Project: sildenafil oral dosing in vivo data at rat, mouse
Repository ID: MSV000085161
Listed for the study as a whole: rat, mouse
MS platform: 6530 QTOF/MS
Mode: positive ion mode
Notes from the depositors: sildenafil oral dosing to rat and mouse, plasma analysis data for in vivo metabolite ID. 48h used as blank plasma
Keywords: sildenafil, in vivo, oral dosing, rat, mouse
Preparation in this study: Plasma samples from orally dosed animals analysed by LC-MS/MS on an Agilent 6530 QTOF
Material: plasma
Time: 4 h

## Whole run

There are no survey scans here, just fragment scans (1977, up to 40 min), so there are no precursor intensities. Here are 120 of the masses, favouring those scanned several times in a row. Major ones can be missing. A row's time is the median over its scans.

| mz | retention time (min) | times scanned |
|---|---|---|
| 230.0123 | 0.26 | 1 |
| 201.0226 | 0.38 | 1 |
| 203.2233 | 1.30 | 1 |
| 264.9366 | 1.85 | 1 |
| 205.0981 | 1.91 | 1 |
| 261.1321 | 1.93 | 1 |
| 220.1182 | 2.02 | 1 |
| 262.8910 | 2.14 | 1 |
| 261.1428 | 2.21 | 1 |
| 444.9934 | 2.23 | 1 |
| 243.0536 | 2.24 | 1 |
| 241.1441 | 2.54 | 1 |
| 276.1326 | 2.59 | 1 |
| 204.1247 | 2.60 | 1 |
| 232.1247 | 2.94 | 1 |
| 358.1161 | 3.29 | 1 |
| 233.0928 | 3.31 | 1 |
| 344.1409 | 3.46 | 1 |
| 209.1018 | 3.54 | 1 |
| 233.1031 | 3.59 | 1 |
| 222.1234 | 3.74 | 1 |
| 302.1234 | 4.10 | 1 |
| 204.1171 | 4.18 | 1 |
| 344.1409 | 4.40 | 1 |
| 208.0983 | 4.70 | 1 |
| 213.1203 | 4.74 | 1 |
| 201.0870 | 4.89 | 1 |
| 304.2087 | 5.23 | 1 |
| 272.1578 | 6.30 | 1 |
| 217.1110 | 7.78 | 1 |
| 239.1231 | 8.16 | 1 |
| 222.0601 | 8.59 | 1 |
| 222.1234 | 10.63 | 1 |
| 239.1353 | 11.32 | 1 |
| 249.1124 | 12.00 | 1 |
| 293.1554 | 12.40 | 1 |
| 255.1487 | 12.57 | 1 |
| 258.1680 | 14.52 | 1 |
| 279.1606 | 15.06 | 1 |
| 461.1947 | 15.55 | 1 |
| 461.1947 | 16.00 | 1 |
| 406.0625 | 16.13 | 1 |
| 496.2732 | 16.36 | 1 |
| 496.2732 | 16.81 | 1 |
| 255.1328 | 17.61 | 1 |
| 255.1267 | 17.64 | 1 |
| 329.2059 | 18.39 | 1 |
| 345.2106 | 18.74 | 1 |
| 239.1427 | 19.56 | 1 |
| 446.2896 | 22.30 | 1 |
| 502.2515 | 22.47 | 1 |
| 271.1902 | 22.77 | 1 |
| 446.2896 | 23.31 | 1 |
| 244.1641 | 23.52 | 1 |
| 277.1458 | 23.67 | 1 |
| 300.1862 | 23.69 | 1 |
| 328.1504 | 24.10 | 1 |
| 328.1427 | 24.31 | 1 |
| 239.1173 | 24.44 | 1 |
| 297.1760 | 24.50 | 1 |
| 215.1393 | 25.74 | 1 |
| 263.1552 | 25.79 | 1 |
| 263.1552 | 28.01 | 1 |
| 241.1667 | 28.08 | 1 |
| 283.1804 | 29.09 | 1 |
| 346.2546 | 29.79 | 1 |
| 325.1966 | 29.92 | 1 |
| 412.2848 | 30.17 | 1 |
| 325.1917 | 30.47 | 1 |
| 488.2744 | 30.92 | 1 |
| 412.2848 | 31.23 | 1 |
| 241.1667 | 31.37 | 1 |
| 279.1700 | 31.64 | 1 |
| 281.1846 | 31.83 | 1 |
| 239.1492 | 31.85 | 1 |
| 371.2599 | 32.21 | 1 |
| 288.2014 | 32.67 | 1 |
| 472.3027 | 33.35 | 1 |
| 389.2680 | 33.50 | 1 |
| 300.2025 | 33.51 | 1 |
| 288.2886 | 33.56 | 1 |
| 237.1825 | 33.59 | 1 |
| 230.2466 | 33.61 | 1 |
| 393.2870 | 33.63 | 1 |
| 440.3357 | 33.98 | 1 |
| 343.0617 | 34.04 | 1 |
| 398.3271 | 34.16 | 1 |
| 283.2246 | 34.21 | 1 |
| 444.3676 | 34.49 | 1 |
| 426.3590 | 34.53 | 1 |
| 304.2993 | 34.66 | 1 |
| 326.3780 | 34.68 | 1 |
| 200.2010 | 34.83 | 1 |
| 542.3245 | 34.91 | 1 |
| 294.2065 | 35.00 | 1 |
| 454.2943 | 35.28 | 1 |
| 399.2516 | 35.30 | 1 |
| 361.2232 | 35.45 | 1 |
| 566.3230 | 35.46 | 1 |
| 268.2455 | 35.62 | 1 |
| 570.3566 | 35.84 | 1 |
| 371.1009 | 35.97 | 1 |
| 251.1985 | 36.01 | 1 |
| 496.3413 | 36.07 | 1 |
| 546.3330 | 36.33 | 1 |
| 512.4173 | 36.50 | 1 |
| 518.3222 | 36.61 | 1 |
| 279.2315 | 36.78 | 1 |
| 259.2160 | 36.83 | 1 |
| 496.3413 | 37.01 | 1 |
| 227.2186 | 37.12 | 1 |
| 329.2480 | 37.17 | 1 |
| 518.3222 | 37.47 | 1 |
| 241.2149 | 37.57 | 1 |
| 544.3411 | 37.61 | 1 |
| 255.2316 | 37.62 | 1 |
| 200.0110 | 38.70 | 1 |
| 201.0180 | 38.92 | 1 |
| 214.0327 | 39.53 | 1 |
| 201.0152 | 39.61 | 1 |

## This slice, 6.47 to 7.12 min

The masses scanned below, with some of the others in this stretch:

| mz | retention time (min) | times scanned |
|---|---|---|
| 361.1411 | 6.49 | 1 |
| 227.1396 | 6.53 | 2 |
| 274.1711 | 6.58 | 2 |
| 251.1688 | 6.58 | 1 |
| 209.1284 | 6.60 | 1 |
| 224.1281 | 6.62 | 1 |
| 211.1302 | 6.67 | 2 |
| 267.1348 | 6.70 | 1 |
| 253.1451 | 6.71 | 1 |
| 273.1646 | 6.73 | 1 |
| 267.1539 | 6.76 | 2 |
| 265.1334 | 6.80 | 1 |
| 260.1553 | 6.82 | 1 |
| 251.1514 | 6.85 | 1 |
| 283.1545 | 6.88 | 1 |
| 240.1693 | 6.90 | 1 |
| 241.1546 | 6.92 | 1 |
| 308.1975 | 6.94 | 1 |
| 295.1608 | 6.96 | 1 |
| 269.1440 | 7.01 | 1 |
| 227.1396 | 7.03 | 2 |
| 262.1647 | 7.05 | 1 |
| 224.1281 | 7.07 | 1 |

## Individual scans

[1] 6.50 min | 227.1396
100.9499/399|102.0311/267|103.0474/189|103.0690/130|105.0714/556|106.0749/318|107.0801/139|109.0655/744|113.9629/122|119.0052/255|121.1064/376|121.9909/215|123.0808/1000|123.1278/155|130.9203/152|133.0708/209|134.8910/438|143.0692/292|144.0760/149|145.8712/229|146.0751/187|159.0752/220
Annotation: By mass alone: 109.0655 C7H9O+. Formula: undetermined. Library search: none.

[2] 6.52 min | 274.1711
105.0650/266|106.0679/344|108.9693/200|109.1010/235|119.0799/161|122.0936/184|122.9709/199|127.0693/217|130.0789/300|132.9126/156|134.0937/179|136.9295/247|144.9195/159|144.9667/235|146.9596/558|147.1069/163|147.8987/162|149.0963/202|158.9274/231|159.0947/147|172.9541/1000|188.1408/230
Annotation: By mass alone: 105.0650 C3H9N2O2+. Formula: undetermined. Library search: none.

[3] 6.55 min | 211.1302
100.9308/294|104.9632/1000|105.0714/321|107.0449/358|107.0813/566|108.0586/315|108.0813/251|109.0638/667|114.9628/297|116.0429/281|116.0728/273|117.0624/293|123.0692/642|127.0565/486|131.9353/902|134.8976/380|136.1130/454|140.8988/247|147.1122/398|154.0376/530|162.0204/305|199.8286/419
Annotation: By mass alone: 147.1122 C6H15N2O2+. Formula: undetermined. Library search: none.

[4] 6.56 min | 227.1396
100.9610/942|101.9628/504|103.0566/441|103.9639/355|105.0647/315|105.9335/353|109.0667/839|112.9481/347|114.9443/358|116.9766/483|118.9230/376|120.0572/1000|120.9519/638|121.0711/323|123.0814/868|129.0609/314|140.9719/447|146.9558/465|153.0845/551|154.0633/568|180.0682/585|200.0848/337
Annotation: Ion formula probably C11H19N2O3+. Another ion of the same compound would help confirm this. Some main peaks are unassigned, so the spectrum may be mixed.

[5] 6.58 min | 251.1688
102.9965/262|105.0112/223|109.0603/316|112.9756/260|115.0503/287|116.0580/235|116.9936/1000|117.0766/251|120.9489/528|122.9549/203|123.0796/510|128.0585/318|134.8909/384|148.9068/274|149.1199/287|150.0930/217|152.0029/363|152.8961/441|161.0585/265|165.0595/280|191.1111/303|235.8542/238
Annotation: Formula: undetermined. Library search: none.

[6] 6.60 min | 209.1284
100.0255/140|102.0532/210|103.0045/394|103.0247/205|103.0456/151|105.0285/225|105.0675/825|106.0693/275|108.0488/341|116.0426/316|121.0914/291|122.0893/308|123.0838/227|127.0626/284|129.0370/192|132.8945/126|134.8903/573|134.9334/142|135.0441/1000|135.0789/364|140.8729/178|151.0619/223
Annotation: Ion formula probably C11H17N2O2+. Some main peaks are unassigned, so the spectrum may be mixed.

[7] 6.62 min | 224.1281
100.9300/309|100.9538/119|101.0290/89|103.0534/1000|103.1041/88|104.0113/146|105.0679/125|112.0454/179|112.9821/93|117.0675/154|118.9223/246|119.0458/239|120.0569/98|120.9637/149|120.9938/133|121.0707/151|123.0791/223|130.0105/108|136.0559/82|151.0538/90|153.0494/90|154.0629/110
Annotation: Ion formula probably C12H18NO3+. Some main peaks are unassigned, so the spectrum may be mixed.

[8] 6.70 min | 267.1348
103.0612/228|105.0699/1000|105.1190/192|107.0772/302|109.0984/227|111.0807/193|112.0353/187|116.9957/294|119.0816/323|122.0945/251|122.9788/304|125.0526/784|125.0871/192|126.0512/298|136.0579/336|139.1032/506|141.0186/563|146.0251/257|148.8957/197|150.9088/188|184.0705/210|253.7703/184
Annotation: Ion formula probably C13H19N2O4+. The call may need more than this one scan. Some main peaks are unassigned, so the spectrum may be mixed.

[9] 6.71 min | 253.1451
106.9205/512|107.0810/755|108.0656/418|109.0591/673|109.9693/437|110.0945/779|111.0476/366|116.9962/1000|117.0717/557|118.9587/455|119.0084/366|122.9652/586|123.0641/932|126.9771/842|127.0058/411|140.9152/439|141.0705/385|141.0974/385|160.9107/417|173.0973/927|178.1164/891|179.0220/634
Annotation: Formula: undetermined. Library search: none.

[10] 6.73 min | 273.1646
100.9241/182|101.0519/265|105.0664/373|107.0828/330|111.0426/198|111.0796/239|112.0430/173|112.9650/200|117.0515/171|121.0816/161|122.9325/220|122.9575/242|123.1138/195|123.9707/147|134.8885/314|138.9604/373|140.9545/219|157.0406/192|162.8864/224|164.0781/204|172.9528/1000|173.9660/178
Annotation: Formula: undetermined. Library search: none.

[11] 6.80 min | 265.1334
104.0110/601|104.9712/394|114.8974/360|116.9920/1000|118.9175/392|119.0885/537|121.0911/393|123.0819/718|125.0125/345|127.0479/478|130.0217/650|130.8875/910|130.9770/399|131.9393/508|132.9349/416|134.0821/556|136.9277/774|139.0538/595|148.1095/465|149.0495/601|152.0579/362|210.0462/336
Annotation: Formula: undetermined. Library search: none.

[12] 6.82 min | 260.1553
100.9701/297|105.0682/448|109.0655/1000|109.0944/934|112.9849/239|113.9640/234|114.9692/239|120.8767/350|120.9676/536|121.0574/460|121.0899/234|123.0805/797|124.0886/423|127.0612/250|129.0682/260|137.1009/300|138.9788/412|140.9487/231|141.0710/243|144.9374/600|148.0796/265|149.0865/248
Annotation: Formula: undetermined. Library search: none.

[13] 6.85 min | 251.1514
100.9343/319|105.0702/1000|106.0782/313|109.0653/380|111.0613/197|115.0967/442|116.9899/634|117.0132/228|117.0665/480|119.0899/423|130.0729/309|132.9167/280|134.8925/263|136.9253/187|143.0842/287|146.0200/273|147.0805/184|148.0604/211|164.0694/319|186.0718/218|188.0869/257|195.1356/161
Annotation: By mass alone: 115.0967 C4H11N4+, 105.0702 C8H9+. Formula: undetermined. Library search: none.

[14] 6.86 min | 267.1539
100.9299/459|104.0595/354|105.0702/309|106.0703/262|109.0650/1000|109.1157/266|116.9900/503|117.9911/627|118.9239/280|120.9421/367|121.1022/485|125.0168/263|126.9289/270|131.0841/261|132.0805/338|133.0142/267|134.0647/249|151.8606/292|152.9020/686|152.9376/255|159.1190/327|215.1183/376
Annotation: By mass alone: 132.0805 C9H10N+, 121.1022 C9H13+, 105.0702 C8H9+. Formula: undetermined. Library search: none.

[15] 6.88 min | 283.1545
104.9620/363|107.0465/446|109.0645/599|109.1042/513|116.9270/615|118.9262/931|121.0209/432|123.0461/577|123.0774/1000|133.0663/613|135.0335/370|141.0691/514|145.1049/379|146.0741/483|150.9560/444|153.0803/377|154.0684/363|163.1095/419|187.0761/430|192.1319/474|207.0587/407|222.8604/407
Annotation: Ion formula probably C15H23O5+. Some main peaks are unassigned, so the spectrum may be mixed.

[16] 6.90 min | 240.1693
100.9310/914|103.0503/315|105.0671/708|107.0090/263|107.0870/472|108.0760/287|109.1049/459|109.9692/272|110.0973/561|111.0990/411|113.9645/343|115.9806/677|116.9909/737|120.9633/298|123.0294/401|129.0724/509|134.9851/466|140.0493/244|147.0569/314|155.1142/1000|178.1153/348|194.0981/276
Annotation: Formula: undetermined. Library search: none.

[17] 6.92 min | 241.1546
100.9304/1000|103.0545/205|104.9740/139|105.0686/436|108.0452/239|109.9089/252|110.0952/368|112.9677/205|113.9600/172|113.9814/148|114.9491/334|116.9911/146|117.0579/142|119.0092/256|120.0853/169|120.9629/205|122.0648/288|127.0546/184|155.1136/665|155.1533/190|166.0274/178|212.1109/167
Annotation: Ion formula probably C12H21N2O3+. Some main peaks are unassigned, so the spectrum may be mixed.

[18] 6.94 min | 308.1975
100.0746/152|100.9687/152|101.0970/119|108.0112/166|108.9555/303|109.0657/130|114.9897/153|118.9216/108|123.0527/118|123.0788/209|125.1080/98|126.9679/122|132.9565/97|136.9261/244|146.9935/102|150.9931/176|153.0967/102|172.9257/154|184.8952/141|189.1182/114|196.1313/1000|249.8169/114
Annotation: Ion formula probably C16H26N3O3+. Some main peaks are unassigned, so the spectrum may be mixed.

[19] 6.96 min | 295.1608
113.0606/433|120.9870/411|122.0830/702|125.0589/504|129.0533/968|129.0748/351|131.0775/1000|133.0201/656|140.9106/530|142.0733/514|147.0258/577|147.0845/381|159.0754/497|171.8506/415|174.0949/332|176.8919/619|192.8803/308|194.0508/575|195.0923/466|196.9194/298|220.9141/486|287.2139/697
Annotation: Formula: undetermined. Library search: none.

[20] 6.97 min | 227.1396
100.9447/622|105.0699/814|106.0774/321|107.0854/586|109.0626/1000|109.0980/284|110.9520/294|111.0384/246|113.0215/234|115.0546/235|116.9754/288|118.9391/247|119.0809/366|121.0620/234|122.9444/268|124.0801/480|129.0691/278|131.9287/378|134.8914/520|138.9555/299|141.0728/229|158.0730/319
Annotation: By mass alone: 119.0809 C4H11N2O2+, 107.0854 C8H11+, 105.0699 C8H9+. Formula: undetermined. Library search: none.

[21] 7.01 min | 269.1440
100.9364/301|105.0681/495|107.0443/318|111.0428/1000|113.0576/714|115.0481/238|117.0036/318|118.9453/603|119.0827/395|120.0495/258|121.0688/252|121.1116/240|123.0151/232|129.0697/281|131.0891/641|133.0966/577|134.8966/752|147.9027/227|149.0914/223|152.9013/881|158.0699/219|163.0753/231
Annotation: By mass alone: 149.0914 C5H13N2O3+, 133.0966 C5H13N2O2+. Formula: undetermined. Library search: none.

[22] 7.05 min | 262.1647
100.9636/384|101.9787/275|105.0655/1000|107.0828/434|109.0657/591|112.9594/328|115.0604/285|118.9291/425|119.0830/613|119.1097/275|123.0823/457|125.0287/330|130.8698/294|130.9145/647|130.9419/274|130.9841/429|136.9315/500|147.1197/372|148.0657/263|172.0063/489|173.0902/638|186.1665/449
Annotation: Formula: undetermined. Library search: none.

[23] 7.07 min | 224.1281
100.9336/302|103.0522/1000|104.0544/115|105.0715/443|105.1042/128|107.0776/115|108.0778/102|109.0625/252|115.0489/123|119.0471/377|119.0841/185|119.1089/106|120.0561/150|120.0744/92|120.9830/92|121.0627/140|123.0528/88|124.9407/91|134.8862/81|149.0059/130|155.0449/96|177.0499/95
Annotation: Ion formula probably C12H18NO3+. Some main peaks are unassigned, so the spectrum may be mixed.

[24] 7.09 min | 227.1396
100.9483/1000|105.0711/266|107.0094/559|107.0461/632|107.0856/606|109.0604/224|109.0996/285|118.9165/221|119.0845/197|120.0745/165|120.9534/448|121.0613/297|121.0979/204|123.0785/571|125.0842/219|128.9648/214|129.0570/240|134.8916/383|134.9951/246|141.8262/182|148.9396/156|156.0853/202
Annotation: By mass alone: 107.0856 C8H11+, 105.0711 C8H9+. Formula: undetermined. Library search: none.

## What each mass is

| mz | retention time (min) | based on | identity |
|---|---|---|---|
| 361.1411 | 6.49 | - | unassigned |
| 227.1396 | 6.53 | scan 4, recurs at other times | tentatively C11H19N2O3+ (the spectrum may be mixed) (perhaps background, or a peak's tail) |
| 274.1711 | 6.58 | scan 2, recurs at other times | unassigned (perhaps background, or a peak's tail) |
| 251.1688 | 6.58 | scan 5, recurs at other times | unassigned (perhaps background, or a peak's tail) |
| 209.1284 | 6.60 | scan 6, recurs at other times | tentatively C11H17N2O2+ (the spectrum may be mixed) (perhaps background, or a peak's tail) |
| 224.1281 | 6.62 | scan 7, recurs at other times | tentatively C12H18NO3+ (the spectrum may be mixed) (perhaps background, or a peak's tail) |
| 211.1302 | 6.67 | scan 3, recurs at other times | unassigned (perhaps background, or a peak's tail) |
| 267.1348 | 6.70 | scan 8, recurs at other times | tentatively C13H19N2O4+ (the spectrum may be mixed) (perhaps background, or a peak's tail) |
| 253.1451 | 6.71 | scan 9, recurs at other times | unassigned (perhaps background, or a peak's tail) |
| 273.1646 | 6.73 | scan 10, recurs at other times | unassigned (perhaps background, or a peak's tail) |
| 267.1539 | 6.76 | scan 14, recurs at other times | unassigned (perhaps background, or a peak's tail) |
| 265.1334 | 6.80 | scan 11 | unassigned |
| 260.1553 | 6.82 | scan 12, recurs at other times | unassigned (perhaps background, or a peak's tail) |
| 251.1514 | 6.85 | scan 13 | unassigned |
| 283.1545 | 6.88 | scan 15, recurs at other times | tentatively C15H23O5+ (the spectrum may be mixed) (perhaps background, or a peak's tail) |
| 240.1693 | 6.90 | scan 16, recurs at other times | unassigned (perhaps background, or a peak's tail) |
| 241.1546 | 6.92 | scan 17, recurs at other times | tentatively C12H21N2O3+ (the spectrum may be mixed) (perhaps background, or a peak's tail) |
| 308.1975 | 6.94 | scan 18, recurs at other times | tentatively C16H26N3O3+ (the spectrum may be mixed) (perhaps background, or a peak's tail) |
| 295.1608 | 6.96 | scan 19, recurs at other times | unassigned (perhaps background, or a peak's tail) |
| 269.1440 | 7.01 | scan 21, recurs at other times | unassigned (perhaps background, or a peak's tail) |
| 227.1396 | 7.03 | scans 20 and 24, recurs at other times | unassigned (perhaps background, or a peak's tail) |
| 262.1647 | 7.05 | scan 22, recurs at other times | unassigned (perhaps background, or a peak's tail) |
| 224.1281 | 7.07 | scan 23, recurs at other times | tentatively C12H18NO3+ (the spectrum may be mixed) (perhaps background, or a peak's tail) |